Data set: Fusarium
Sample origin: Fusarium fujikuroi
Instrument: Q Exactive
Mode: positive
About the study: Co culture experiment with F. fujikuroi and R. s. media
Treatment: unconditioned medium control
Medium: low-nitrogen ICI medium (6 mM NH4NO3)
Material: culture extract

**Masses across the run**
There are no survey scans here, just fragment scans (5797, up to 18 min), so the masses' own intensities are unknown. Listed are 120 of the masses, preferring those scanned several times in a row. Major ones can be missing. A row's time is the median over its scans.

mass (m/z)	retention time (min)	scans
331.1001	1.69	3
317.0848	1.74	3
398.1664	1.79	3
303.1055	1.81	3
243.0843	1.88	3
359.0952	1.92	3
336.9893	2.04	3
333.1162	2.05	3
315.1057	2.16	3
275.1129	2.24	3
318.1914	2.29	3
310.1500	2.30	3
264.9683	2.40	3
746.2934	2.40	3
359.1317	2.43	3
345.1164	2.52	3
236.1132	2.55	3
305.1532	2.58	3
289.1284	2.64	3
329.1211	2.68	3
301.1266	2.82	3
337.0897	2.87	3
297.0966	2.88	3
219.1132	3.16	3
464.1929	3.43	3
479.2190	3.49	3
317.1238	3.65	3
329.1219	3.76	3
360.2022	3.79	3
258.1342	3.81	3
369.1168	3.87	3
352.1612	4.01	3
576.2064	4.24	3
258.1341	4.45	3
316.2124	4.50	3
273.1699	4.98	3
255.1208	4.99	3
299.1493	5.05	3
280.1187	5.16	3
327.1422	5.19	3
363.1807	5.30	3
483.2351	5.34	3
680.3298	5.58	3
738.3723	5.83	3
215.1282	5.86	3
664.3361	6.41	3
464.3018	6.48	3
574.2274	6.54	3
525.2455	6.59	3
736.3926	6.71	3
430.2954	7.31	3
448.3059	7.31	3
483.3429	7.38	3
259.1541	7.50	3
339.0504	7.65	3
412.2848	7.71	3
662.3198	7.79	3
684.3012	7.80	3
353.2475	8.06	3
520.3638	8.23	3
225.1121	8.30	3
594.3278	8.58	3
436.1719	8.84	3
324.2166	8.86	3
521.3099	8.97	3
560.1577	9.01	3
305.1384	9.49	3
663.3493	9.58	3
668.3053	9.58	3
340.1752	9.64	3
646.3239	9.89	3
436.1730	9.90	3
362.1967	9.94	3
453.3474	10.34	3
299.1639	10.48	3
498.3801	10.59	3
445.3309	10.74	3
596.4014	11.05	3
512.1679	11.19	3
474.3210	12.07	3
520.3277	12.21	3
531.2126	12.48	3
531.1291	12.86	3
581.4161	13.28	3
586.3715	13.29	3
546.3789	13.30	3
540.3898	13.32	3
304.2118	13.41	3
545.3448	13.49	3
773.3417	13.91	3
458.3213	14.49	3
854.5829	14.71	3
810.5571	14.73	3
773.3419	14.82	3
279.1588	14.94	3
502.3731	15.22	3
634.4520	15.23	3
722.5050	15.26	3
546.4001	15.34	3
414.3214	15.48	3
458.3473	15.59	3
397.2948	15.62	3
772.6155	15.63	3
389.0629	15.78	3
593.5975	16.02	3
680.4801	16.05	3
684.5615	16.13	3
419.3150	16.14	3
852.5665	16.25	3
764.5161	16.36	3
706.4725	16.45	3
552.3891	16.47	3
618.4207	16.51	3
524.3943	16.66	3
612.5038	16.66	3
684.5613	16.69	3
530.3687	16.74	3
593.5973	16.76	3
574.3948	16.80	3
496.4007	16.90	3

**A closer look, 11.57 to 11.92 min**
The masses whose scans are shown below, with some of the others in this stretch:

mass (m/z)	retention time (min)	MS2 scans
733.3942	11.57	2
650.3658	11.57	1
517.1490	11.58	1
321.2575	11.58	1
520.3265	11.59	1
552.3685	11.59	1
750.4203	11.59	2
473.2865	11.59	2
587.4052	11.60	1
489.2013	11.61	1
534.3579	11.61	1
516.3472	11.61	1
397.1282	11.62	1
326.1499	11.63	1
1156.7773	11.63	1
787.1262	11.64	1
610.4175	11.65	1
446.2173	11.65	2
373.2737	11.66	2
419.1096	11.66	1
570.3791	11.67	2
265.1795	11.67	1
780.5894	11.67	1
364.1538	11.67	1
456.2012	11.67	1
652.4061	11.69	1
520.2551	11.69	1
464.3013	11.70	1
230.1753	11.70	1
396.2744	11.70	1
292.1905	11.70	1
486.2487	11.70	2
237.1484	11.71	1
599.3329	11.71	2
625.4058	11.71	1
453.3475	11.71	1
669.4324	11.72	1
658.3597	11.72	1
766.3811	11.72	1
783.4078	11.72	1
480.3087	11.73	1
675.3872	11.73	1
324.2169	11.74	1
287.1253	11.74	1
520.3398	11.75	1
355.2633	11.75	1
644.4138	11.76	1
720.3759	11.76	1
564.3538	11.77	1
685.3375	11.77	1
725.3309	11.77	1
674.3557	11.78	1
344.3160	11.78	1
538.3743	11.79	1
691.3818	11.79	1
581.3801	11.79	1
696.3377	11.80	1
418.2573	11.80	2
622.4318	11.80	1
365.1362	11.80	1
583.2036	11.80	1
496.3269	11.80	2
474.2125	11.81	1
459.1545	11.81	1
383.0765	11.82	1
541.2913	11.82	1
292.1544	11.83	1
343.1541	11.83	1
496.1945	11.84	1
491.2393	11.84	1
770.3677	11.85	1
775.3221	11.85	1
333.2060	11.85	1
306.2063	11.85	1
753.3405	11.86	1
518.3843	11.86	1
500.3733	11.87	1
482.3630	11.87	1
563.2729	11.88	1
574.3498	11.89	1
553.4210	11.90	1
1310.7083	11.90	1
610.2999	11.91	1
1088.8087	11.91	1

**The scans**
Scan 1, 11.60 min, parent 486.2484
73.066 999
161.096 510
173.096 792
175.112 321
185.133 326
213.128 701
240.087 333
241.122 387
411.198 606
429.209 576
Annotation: C27H36NO7+; most likely C27H35NO7 as [M+H]+. No structure assigned. This scan alone may not settle the call. Estimated probability 0.82.
Annotated peaks:
- m/z 241.122 C16H17O2+
- m/z 240.087 C11H14NO5+
- m/z 213.128 C15H17O+
- m/z 185.133 C14H17+
- m/z 175.112 C12H15O+
- m/z 173.096 C12H13O+
- m/z 161.096 C11H13O+
- m/z 73.066 C4H9O+

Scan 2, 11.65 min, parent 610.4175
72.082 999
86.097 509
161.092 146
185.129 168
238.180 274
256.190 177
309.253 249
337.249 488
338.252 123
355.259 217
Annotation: C31H56N5O7+; most likely C31H55N5O7 as [M+H]+. No structure assigned. Estimated probability 0.98. Likely class: Peptidomimetics.
Annotated peaks:
- m/z 355.259 C19H35N2O4+
- m/z 337.249 C19H33N2O3+
- m/z 238.180 C14H24NO2+
- m/z 185.129 C9H17N2O2+
- m/z 161.092 C6H13N2O3+
- m/z 86.097 C5H12N+
- m/z 72.082 C4H10N+

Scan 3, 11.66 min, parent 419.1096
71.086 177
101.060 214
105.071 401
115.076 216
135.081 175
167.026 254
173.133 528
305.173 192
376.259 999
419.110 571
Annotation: Ion formula C22H20NaO7+; adduct and structure open. Another ion of the same compound would help confirm this.

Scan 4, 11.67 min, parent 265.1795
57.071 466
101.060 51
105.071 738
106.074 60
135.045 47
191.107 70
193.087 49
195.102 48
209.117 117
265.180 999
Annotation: Ion formula C16H25O3+; adduct and structure open. Estimated probability 1.00.
Annotated peaks:
- m/z 265.180 C16H25O3+ (precursor)
- m/z 209.117 C12H17O3+ (loss of C4H8)
- m/z 195.102 C11H15O3+ (loss of C5H10)
- m/z 193.087 C11H13O3+ (loss of C5H12)
- m/z 191.107 C12H15O2+ (loss of C4H10O)
- m/z 135.045 C8H7O2+
- m/z 105.071 C8H9+
- m/z 101.060 C5H9O2+
- m/z 57.071 C4H9+

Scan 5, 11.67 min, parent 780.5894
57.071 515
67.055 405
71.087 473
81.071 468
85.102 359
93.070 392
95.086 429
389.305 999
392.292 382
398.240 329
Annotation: Ion formula C45H83NO7P+; adduct and structure open. Estimated probability 0.96. Likely class: Glycerophospholipids.
Annotated peaks:
- m/z 392.292 C20H43NO4P+
- m/z 389.305 C25H41O3+
- m/z 95.086 C7H11+
- m/z 93.070 C7H9+
- m/z 85.102 C6H13+
- m/z 81.071 C6H9+
- m/z 71.087 C5H11+
- m/z 67.055 C5H7+
- m/z 57.071 C4H9+

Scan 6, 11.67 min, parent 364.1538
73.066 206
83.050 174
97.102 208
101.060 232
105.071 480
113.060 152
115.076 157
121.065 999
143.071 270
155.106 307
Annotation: Ion formula C22H22NO4+; adduct and structure open. This scan alone may not settle the call. Estimated probability 0.92.
Annotated peaks:
- m/z 155.106 C9H15O2+
- m/z 143.071 C7H11O3+
- m/z 121.065 C8H9O+
- m/z 115.076 C6H11O2+
- m/z 113.060 C6H9O2+
- m/z 105.071 C8H9+
- m/z 101.060 C5H9O2+
- m/z 97.102 C7H13+
- m/z 83.050 C5H7O+
- m/z 73.066 C4H9O+

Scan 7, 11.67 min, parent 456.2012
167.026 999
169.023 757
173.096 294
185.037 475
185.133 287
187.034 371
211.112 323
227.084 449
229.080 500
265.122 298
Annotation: Best ion formula, uncertain: C25H30NO7+. This scan alone may not settle the call. Estimated probability 0.83.
Annotated peaks:
- m/z 265.122 C18H17O2+
- m/z 211.112 C15H15O+
- m/z 185.133 C14H17+
- m/z 173.096 C12H13O+

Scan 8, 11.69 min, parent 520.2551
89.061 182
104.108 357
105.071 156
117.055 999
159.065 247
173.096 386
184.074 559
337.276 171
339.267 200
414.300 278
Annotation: By mass alone: 117.055 C5H9O3+, 105.071 C8H9+, 104.108 C5H14NO+, 89.061 C4H9O2+. Possible markers: 104.108 (choline), 89.061 (polyethylene glycol unit).

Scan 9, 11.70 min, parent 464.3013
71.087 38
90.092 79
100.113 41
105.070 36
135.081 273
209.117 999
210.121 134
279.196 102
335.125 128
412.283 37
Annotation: C26H42NO6+; most likely C26H38O6 as [M+NH4]+. No structure assigned. Estimated probability 0.99.
Annotated peaks:
- m/z 279.196 C17H27O3+
- m/z 209.117 C12H17O3+
- m/z 135.081 C9H11O+

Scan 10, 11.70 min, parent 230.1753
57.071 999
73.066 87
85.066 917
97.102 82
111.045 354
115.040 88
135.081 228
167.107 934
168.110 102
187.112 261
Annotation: C12H24NO3+; most likely C12H20O3 as [M+NH4]+. No structure assigned. Estimated probability 0.89.
Annotated peaks:
- m/z 167.107 C10H15O2+
- m/z 135.081 C9H11O+
- m/z 115.040 C5H7O3+
- m/z 111.045 C6H7O2+
- m/z 97.102 C7H13+
- m/z 85.066 C5H9O+
- m/z 73.066 C4H9O+
- m/z 57.071 C4H9+

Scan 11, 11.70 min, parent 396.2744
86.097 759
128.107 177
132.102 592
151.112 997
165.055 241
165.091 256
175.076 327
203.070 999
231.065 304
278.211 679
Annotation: C22H38NO5+; most likely C22H37NO5 as [M+H]+. No structure assigned. Estimated probability 0.93. Likely class: Carboxylic acids and derivatives.
Annotated peaks:
- m/z 278.211 C17H28NO2+
- m/z 203.070 C12H11O3+
- m/z 175.076 C11H11O2+
- m/z 165.091 C10H13O2+
- m/z 165.055 C9H9O3+
- m/z 151.112 C10H15O+
- m/z 132.102 C6H14NO2+
- m/z 128.107 C7H14NO+
- m/z 86.097 C5H12N+

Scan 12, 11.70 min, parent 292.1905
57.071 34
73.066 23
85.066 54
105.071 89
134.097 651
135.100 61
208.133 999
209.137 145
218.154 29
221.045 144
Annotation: C17H26NO3+; most likely C17H25NO3 as [M+H]+. No structure assigned. Estimated probability 1.00. Likely class: Carboxylic acids and derivatives.
Annotated peaks:
- m/z 208.133 C12H18NO2+ (loss of C5H8O)
- m/z 134.097 C9H12N+
- m/z 105.071 C8H9+
- m/z 85.066 C5H9O+

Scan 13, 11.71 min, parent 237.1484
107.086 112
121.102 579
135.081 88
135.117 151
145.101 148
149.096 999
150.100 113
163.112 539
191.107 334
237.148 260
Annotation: Ion formula C14H21O3+; adduct and structure open. Estimated probability 1.00.
Annotated peaks:
- m/z 237.148 C14H21O3+ (precursor)
- m/z 191.107 C12H15O2+ (loss of C2H6O)
- m/z 163.112 C11H15O+ (loss of C3H6O2)
- m/z 149.096 C10H13O+ (loss of C4H8O2)
- m/z 145.101 C11H13+ (loss of C3H8O3)
- m/z 135.117 C10H15+
- m/z 135.081 C9H11O+
- m/z 121.102 C9H13+
- m/z 107.086 C8H11+

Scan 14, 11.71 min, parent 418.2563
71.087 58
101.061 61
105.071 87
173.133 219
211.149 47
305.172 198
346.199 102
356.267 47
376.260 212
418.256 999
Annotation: C22H37NNaO5+; most likely C22H37NO5 as [M+Na]+. No structure assigned. Estimated probability 0.84.
Annotated peaks:
- m/z 418.256 C22H37NNaO5+ (precursor)
- m/z 346.199 C18H29NNaO4+ (loss of C4H8O)
- m/z 305.172 C16H26NaO4+
- m/z 211.149 C16H19+
- m/z 173.133 C13H17+
- m/z 105.071 C8H9+
- m/z 101.061 C5H9O2+
- m/z 71.087 C5H11+

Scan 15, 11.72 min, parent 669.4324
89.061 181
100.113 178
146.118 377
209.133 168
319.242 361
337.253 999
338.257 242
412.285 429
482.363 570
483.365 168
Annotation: By mass alone: 100.113 C6H14N+, 89.061 C4H9O2+. Possible markers: 89.061 (polyethylene glycol unit).

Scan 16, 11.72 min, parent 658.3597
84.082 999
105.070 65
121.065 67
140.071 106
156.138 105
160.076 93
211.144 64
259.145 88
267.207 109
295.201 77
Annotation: By mass alone: 105.070 C8H9+, 84.082 C5H10N+. Possible markers: 84.082 (lysine or pipecolate immonium).

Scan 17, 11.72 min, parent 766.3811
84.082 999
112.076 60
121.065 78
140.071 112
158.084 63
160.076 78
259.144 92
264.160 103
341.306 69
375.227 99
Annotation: Best ion formula, uncertain: C43H52N5O8+. Estimated probability 0.64.
Chance of each structure for C43H51N5O8 [M+H]+:
- 0.15 COC(=O)C1CC=CCc2cc3ccccc3c(c2OC)-c2c(OC)c(cc3ccccc23)CC(NC(C)=O)C(=O)NC(C)C(=O)NC(CCCCN)C(=O)N1
- 0.85 something else
Annotated peaks:
- m/z 341.306 C21H41O3+
- m/z 264.160 C15H22NO3+
- m/z 259.144 C15H19N2O2+
- m/z 160.076 C10H10NO+
- m/z 140.071 C7H10NO2+
- m/z 121.065 C8H9O+
- m/z 112.076 C6H10NO+
- m/z 84.082 C5H10N+

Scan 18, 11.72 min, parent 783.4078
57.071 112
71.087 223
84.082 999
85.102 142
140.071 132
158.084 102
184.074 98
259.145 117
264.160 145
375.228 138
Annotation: By mass alone: 85.102 C6H13+, 84.082 C5H10N+, 71.087 C5H11+. Possible markers: 84.082 (lysine or pipecolate immonium).

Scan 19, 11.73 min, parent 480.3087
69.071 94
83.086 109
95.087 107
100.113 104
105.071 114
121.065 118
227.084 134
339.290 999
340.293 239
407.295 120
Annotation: Level 3: LPE 18:1 | C23H46NO7P | [M+H]+.
Annotated peaks:
- m/z 407.295 C21H44O5P+ (loss of C2H3NO2)
- m/z 339.290 C21H39O3+
- m/z 227.084 C11H16O3P+
- m/z 121.065 C8H9O+
- m/z 105.071 C8H9+
- m/z 100.113 C6H14N+
- m/z 95.087 C7H11+
- m/z 83.086 C6H11+
- m/z 69.071 C5H9+

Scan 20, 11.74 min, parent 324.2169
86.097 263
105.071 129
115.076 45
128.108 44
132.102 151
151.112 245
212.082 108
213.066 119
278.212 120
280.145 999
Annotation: Ion formula C18H30NO4+; adduct and structure open. Some main peaks are unassigned, so the spectrum may be mixed.

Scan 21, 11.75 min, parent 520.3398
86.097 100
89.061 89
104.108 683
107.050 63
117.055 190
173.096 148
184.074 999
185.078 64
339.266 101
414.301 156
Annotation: Fragments are those of a lysophosphatidylcholine. Mass fits LPC 18:2, C26H50NO7P, as [M+H]+.
Annotated peaks:
- m/z 339.266 C17H40O4P+
- m/z 184.074 C5H15NO4P+
- m/z 173.096 C12H13O+
- m/z 117.055 C5H9O3+
- m/z 107.050 C7H7O+
- m/z 104.108 C5H14NO+
- m/z 86.097 C5H12N+

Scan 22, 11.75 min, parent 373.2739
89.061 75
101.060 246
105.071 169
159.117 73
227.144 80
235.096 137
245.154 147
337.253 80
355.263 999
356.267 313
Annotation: [M+H-2H2O]+ of C24H40O5: cholic acid, CC(CCC(=O)O)C1CCC2C3C(O)CC4CC(O)CCC4(C)C3CC(O)C12C, or an isomer much like it. Estimated probability 0.94. Likely class: Steroids and steroid derivatives.
Chance of each structure for C24H40O5 [M+H-2H2O]+:
- 0.44 cholic acid, CC(CCC(=O)O)C1CCC2C3C(O)CC4CC(O)CCC4(C)C3CC(O)C12C
- 0.05 CC(CCC(=O)O)C1CC2C3C(O)CC4CC(O)CCC4(C)C3CC(O)C2(C)C1
- 0.05 3alpha,12alpha,15alpha-Trihydroxy-5beta-cholan-24-oic Acid, CC(CCC(=O)O)C1CC(O)C2C3CCC4CC(O)CCC4(C)C3CC(O)C12C
- 0.04 avicholic acid, CC(CCC(=O)O)C1C(O)CC2C3C(O)CC4CC(O)CCC4(C)C3CCC21C
- 0.03 CC(C(=O)O)C(C)C1CCC2C3C(O)CC4CC(O)CCC4(C)C3CC(O)C12C
- 0.39 something else
Annotated peaks:
- m/z 355.263 C24H35O2+ (loss of H2O)
- m/z 337.253 C24H33O+ (loss of 2 H2O)
- m/z 245.154 C16H21O2+
- m/z 227.144 C16H19O+
- m/z 159.117 C12H15+
- m/z 105.071 C8H9+
- m/z 101.060 C5H9O2+

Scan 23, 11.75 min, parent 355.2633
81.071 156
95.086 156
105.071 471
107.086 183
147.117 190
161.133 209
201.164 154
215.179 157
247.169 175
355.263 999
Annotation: Ion formula C24H35O2+; adduct and structure open. Estimated probability 1.00.
Annotated peaks:
- m/z 355.263 C24H35O2+ (precursor)
- m/z 247.169 C16H23O2+
- m/z 215.179 C16H23+
- m/z 201.164 C15H21+
- m/z 161.133 C12H17+
- m/z 147.117 C11H15+
- m/z 107.086 C8H11+
- m/z 105.071 C8H9+
- m/z 95.086 C7H11+
- m/z 81.071 C6H9+

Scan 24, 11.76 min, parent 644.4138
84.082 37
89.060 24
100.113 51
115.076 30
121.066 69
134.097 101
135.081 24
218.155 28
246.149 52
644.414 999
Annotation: Candidate ion formulas, none certain: C37H58NO8+ 0.31; C35H59NNaO8+ 0.16. By mass alone: 135.081 C9H11O+, 134.097 C9H12N+, 121.066 C8H9O+, 115.076 C6H11O2+, 100.113 C6H14N+, 89.060 C4H9O2+, 84.082 C5H10N+. Possible markers: 89.060 (polyethylene glycol unit), 84.082 (lysine or pipecolate immonium).

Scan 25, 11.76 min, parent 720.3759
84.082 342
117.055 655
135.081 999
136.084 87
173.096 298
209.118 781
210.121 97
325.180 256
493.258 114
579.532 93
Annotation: Ion formula C41H54NO10+; adduct and structure open. Estimated probability 0.94.
Annotated peaks:
- m/z 493.258 C30H37O6+
- m/z 325.180 C21H25O3+
- m/z 209.118 C12H17O3+
- m/z 173.096 C12H13O+
- m/z 135.081 C9H11O+
- m/z 117.055 C5H9O3+

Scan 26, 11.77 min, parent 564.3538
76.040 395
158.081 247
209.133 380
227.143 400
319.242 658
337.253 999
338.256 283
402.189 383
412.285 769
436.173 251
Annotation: C31H50NO8+; most likely C31H49NO8 as [M+H]+. No structure assigned. Estimated probability 0.81.
Chance of each structure for C31H49NO8 [M+H]+:
- 0.12 CC(=O)CCC(=O)OC1CCC2(C)C(C1)CC(O)C1C2CC(O)C2(C)C(C(C)CCC(=O)NCC(=O)O)CCC12 (in silico)
- 0.03 CC(=O)CCC(=O)OC1CC2C(C(O)CC3CC(O)CCC32C)C2CCC(C(C)CCC(=O)NCC(=O)O)C12C (in silico)
- 0.85 something else
Annotated peaks:
- m/z 412.285 C26H38NO3+
- m/z 337.253 C24H33O+
- m/z 227.143 C16H19O+
- m/z 209.133 C16H17+
- m/z 158.081 C7H12NO3+
- m/z 76.040 C2H6NO2+

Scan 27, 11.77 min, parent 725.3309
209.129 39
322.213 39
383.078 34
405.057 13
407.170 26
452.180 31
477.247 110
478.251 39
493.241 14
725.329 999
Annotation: C41H50NaO10+; most likely C41H50O10 as [M+Na]+. No structure assigned. Estimated probability 0.87. Likely class: Benzene and substituted derivatives. Another ion of the same compound would help confirm this.
Annotated peaks:
- m/z 725.329 C41H50NaO10+ (precursor)
- m/z 452.180 C24H29NaO7+•
- m/z 405.057 C20H14NaO8+
- m/z 383.078 C20H15O8+

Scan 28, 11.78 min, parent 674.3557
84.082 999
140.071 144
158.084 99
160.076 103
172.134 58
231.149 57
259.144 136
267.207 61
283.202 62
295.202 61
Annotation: C37H48N5O7+; most likely C37H47N5O7 as [M+H]+. No structure assigned. Estimated probability 0.93. Likely class: Carboxylic acids and derivatives.
Chance of each structure for C37H47N5O7 [M+H]+:
- 0.21 COn1cc(CC2NC(=O)C(CCCCCC(=O)C(C)O)NC(=O)C3CCCCN3C(=O)C(Cc3ccccc3)NC2=O)c2ccccc21 (in silico)
- 0.79 something else
Annotated peaks:
- m/z 295.202 C16H27N2O3+
- m/z 283.202 C15H27N2O3+
- m/z 267.207 C15H27N2O2+
- m/z 259.144 C15H19N2O2+
- m/z 231.149 C14H19N2O+
- m/z 172.134 C9H18NO2+
- m/z 160.076 C10H10NO+
- m/z 140.071 C7H10NO2+
- m/z 84.082 C5H10N+

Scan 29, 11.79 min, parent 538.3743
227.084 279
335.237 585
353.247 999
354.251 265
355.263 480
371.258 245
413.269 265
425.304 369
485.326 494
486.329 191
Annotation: Best ion formula, uncertain: C30H52NO7+. Another ion of the same compound would help confirm this. Some main peaks are unassigned, so the spectrum may be mixed.

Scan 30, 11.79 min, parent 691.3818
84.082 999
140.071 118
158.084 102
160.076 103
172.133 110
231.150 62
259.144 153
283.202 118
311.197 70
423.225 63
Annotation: Comes out with scan 28, and the two masses fit one molecule, C37H47N5O7, as [M+H]+ there and [M+NH4]+ here. So this ion is probably C37H51N6O7+.
Annotated peaks:
- m/z 423.225 C20H31N4O6+
- m/z 283.202 C15H27N2O3+
- m/z 259.144 C15H19N2O2+
- m/z 231.150 C14H19N2O+
- m/z 172.133 C9H18NO2+
- m/z 160.076 C10H10NO+
- m/z 158.084 C10H10N2+•
- m/z 140.071 C7H10NO2+
- m/z 84.082 C5H10N+

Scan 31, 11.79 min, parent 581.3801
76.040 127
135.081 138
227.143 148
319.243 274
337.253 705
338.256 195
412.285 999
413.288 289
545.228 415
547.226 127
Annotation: Elutes with scan 26, and together they fit one molecule, C31H49NO8, as [M+H]+ there and [M+NH4]+ here. That would make the ion C31H53N2O8+.

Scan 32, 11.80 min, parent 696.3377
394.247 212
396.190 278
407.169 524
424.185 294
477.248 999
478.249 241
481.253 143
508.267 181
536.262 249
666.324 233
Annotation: Comes out with scan 28, and together they fit one molecule, C37H47N5O7, as [M+H]+ there and [M+Na]+ here. That would make the ion C37H47N5NaO7+.
Annotated peaks:
- m/z 477.248 C25H34N4NaO4+
- m/z 407.169 C20H24N4NaO4+

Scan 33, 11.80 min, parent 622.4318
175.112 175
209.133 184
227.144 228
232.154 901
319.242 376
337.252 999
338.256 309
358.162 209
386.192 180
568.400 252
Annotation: Best ion formula, uncertain: C35H60NO8+. Estimated probability 0.58.
Chance of each structure:
- 0.14 CCC(C)C(=O)OC1CCC2(C)C(C1)CC(O)C1C2CC(O)C2(C)C(C(C)CCC(=O)OC3C(=O)OCC3(C)C)CCC12 as [M+NH4]+
- 0.03 CCCC(=O)NC1C(C)OC(COC(=O)CCC(C)C2CCC3C4C(O)CC5CC(O)CCC5(C)C4CCC23C)C(O)C1O as [M+H]+
- 0.83 something else
Annotated peaks:
- m/z 568.400 C35H54NO5+ (loss of 3 H2O)
- m/z 358.162 C17H26O8+•
- m/z 337.252 C24H33O+
- m/z 319.242 C24H31+
- m/z 232.154 C11H22NO4+
- m/z 227.144 C16H19O+
- m/z 209.133 C16H17+
- m/z 175.112 C12H15O+

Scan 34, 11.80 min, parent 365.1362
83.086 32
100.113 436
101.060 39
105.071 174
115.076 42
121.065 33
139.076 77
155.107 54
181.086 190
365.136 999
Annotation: Best ion formula, uncertain: C20H22NaO5+. Another ion of the same compound would help confirm this. Estimated probability 0.87.
Annotated peaks:
- m/z 365.136 C20H22NaO5+ (precursor)
- m/z 181.086 C10H13O3+
- m/z 155.107 C9H15O2+
- m/z 139.076 C8H11O2+
- m/z 121.065 C8H9O+
- m/z 115.076 C6H11O2+
- m/z 105.071 C8H9+
- m/z 101.060 C5H9O2+
- m/z 83.086 C6H11+

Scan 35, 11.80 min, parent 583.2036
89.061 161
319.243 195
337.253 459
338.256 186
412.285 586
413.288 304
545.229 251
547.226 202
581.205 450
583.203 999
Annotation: By mass alone: 89.061 C4H9O2+. Possible markers: 89.061 (polyethylene glycol unit).

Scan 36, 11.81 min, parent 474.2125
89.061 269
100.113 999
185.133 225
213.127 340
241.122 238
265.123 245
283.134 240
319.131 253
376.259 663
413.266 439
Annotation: C25H32NO8+; most likely C25H31NO8 as [M+H]+. No structure assigned. This scan alone may not settle the call. Estimated probability 0.79.
Annotated peaks:
- m/z 283.134 C18H19O3+
- m/z 265.123 C18H17O2+
- m/z 241.122 C16H17O2+
- m/z 213.127 C15H17O+
- m/z 185.133 C14H17+
- m/z 100.113 C6H14N+
- m/z 89.061 C4H9O2+

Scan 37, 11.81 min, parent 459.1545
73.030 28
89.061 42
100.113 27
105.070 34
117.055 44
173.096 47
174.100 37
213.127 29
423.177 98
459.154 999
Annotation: By mass alone: 117.055 C5H9O3+, 105.070 C8H9+, 100.113 C6H14N+, 89.061 C4H9O2+, 73.030 C3H5O2+. Possible markers: 89.061 (polyethylene glycol unit).

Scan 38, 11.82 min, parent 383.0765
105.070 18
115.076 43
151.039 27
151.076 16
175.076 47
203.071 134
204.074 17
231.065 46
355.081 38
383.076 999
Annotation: Best ion formula, uncertain: C20H15O8+. Estimated probability 0.58.
Annotated peaks:
- m/z 383.076 C20H15O8+ (precursor)
- m/z 355.081 C19H15O7+ (loss of CO)
- m/z 231.065 C13H11O4+
- m/z 203.071 C12H11O3+
- m/z 151.039 C8H7O3+
- m/z 105.070 C8H9+

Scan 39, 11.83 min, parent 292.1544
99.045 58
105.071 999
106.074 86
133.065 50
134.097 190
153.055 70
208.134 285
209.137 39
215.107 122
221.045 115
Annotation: Ion formula C16H22NO4+; adduct and structure open. Estimated probability 1.00.
Annotated peaks:
- m/z 215.107 C14H15O2+ (loss of C2H7NO2)
- m/z 208.134 C12H18NO2+ (loss of C4H4O2)
- m/z 153.055 C8H9O3+
- m/z 133.065 C9H9O+
- m/z 105.071 C8H9+
- m/z 99.045 C5H7O2+

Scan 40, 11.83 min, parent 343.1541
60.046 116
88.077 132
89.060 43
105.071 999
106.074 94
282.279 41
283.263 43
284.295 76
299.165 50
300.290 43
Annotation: Ion formula C20H23O5+; adduct and structure open. Estimated probability 0.93.
Annotated peaks:
- m/z 299.165 C19H23O3+ (loss of CO2)
- m/z 105.071 C8H9+

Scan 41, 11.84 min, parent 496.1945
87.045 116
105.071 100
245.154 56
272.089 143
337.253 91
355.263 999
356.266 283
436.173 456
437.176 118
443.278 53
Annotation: Best ion formula, uncertain: C25H31NNaO8+. Another ion of the same compound would help confirm this. Some main peaks are unassigned, so the spectrum may be mixed.

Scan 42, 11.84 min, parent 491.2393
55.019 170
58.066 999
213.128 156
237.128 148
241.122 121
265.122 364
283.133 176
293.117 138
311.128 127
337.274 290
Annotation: Best ion formula, uncertain: C25H35N2O8+. Another ion of the same compound would help confirm this. Estimated probability 0.65.
Annotated peaks:
- m/z 311.128 C19H19O4+
- m/z 283.133 C18H19O3+
- m/z 265.122 C18H17O2+
- m/z 241.122 C16H17O2+
- m/z 237.128 C17H17O+
- m/z 213.128 C15H17O+
- m/z 58.066 C3H8N+
- m/z 55.019 C3H3O+

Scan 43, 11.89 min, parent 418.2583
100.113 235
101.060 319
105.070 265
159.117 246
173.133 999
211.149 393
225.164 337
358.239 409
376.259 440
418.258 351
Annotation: Ion formula C24H36NO5+; adduct and structure open. Estimated probability 0.96.
Annotated peaks:
- m/z 418.258 C24H36NO5+ (precursor)
- m/z 358.239 C22H32NO3+ (loss of C2H4O2)
- m/z 225.164 C17H21+
- m/z 211.149 C16H19+
- m/z 173.133 C13H17+
- m/z 159.117 C12H15+
- m/z 105.070 C8H9+
- m/z 101.060 C5H9O2+
- m/z 100.113 C6H14N+

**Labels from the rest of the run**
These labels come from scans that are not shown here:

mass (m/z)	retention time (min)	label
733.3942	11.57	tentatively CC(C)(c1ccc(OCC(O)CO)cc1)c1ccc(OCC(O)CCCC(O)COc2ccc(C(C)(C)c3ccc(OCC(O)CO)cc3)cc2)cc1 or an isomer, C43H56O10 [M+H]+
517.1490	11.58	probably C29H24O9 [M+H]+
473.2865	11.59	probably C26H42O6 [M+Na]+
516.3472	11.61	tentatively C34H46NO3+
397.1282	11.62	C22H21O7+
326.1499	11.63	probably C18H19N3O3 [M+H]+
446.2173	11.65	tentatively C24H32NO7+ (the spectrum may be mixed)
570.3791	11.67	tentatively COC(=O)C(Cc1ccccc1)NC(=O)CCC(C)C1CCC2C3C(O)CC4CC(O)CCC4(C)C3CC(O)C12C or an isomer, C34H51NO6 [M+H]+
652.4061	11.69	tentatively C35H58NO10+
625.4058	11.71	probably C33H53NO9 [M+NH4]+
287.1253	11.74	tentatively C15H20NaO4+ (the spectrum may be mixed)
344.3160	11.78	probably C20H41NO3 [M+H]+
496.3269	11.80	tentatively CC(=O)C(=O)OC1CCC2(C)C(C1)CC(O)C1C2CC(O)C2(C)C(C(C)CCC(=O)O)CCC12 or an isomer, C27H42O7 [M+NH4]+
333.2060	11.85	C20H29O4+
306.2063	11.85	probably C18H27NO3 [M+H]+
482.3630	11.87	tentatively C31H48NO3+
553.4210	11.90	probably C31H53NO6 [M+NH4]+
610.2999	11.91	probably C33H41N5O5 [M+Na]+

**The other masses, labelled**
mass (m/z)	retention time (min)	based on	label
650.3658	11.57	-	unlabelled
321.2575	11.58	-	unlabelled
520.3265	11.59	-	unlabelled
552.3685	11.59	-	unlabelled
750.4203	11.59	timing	probably [M+NH4]+ of the molecule that gives 733.3942 (C43H56O10)
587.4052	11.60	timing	probably [M+NH4]+ of the molecule that gives 570.3791 (C34H51NO6)
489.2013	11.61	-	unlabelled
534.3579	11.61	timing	probably [M+H-2H2O]+ of the molecule that gives 570.3791 (C34H51NO6)
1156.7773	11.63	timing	probably [2M+NH4]+ of the molecule that gives 570.3791 (C34H51NO6)
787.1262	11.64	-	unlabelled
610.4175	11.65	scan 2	probably C31H55N5O7 [M+H]+
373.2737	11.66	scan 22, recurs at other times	cholic acid or an isomer, C24H40O5 [M+H-2H2O]+ (perhaps background, or a peak's tail)
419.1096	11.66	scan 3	probably C22H20NaO7+
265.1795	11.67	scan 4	C16H25O3+
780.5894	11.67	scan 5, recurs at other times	C45H83NO7P+ (perhaps background, or a peak's tail)
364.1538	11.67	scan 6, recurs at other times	probably C22H22NO4+ (perhaps background, or a peak's tail)
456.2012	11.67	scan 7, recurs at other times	tentatively C25H30NO7+ (perhaps background, or a peak's tail)
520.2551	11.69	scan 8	unlabelled
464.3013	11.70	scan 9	probably C26H38O6 [M+NH4]+
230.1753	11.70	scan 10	probably C12H20O3 [M+NH4]+
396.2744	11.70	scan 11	probably C22H37NO5 [M+H]+
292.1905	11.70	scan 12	probably C17H25NO3 [M+H]+
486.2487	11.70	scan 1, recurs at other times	probably C27H35NO7 [M+H]+ (perhaps background, or a peak's tail)
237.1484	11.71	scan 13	C14H21O3+
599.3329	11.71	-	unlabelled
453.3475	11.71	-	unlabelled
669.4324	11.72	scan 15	unlabelled
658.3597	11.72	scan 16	unlabelled
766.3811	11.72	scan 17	tentatively C43H52N5O8+
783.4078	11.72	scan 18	unlabelled
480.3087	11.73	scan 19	LPE 18:1, C23H46NO7P [M+H]+
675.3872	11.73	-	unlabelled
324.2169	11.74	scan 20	probably C18H30NO4+ (the spectrum may be mixed)
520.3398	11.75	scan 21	LPC 18:2, C26H50NO7P [M+H]+
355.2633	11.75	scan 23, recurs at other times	C24H35O2+ (perhaps background, or a peak's tail)
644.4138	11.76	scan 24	unlabelled
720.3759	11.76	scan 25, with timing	probably [M+NH4]+ of the molecule that gives 725.3309 (C41H50O10)
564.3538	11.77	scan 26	probably C31H49NO8 [M+H]+
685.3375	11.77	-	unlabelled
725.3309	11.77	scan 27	probably C41H50O10 [M+Na]+
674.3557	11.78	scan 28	probably C37H47N5O7 [M+H]+
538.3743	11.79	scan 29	tentatively C30H52NO7+ (the spectrum may be mixed)
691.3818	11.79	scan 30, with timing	probably [M+NH4]+ of the molecule that gives 674.3557 (C37H47N5O7)
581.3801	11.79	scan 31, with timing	probably [M+NH4]+ of the molecule that gives 564.3538 (C31H49NO8)
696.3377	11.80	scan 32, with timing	probably [M+Na]+ of the molecule that gives 674.3557 (C37H47N5O7)
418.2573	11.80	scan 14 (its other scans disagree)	probably C22H37NO5 [M+Na]+
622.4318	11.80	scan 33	tentatively C35H60NO8+
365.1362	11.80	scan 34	tentatively C20H22NaO5+
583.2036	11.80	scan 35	unlabelled
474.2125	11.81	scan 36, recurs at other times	probably C25H31NO8 [M+H]+ (perhaps background, or a peak's tail)
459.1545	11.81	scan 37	unlabelled
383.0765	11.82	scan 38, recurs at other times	tentatively C20H15O8+ (perhaps background, or a peak's tail)
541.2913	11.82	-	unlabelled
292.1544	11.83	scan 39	C16H22NO4+
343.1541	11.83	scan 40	C20H23O5+
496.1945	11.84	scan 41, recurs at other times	tentatively C25H31NNaO8+ (the spectrum may be mixed) (perhaps background, or a peak's tail)
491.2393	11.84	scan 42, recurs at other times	tentatively C25H35N2O8+ (perhaps background, or a peak's tail)
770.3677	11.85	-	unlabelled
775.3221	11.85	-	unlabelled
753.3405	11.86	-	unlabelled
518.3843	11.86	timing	probably [M+H-H2O]+ of the molecule that gives 553.4210 (C31H53NO6)
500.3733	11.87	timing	probably [M+H-2H2O]+ of the molecule that gives 553.4210 (C31H53NO6)
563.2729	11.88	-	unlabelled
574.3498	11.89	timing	probably [M+K]+ of the molecule that gives 553.4210 (C31H53NO6)
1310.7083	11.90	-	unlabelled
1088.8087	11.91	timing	probably [2M+NH4]+ of the molecule that gives 553.4210 (C31H53NO6)

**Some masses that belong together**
- At 11.57 min, 2 masses probably come from one molecule, tentatively CC(C)(c1ccc(OCC(O)CO)cc1)c1ccc(OCC(O)CCCC(O)COc2ccc(C(C)(C)c3ccc(OCC(O)CO)cc3)cc2)cc1 or an isomer (C43H56O10): 733.3942 [M+H]+ and 750.4203 [M+NH4]+.
- At 11.67 min, 4 masses probably come from one molecule, tentatively COC(=O)C(Cc1ccccc1)NC(=O)CCC(C)C1CCC2C3C(O)CC4CC(O)CCC4(C)C3CC(O)C12C or an isomer (C34H51NO6): 570.3791 [M+H]+, 587.4052 [M+NH4]+, 534.3579 [M+H-2H2O]+ and 1156.7773 [2M+NH4]+.
- At 11.77 min, 2 masses probably come from one molecule, C31H49NO8: 564.3538 [M+H]+ and 581.3801 [M+NH4]+.
- At 11.77 min, 2 masses probably come from one molecule, C41H50O10: 725.3309 [M+Na]+ and 720.3759 [M+NH4]+.
- At 11.78 min, 3 masses probably come from one molecule, C37H47N5O7: 674.3557 [M+H]+, 696.3377 [M+Na]+ and 691.3818 [M+NH4]+.
- At 11.90 min, 5 masses probably come from one molecule, C31H53NO6: 553.4210 [M+NH4]+, 574.3498 [M+K]+, 518.3843 [M+H-H2O]+, 500.3733 [M+H-2H2O]+ and 1088.8087 [2M+NH4]+.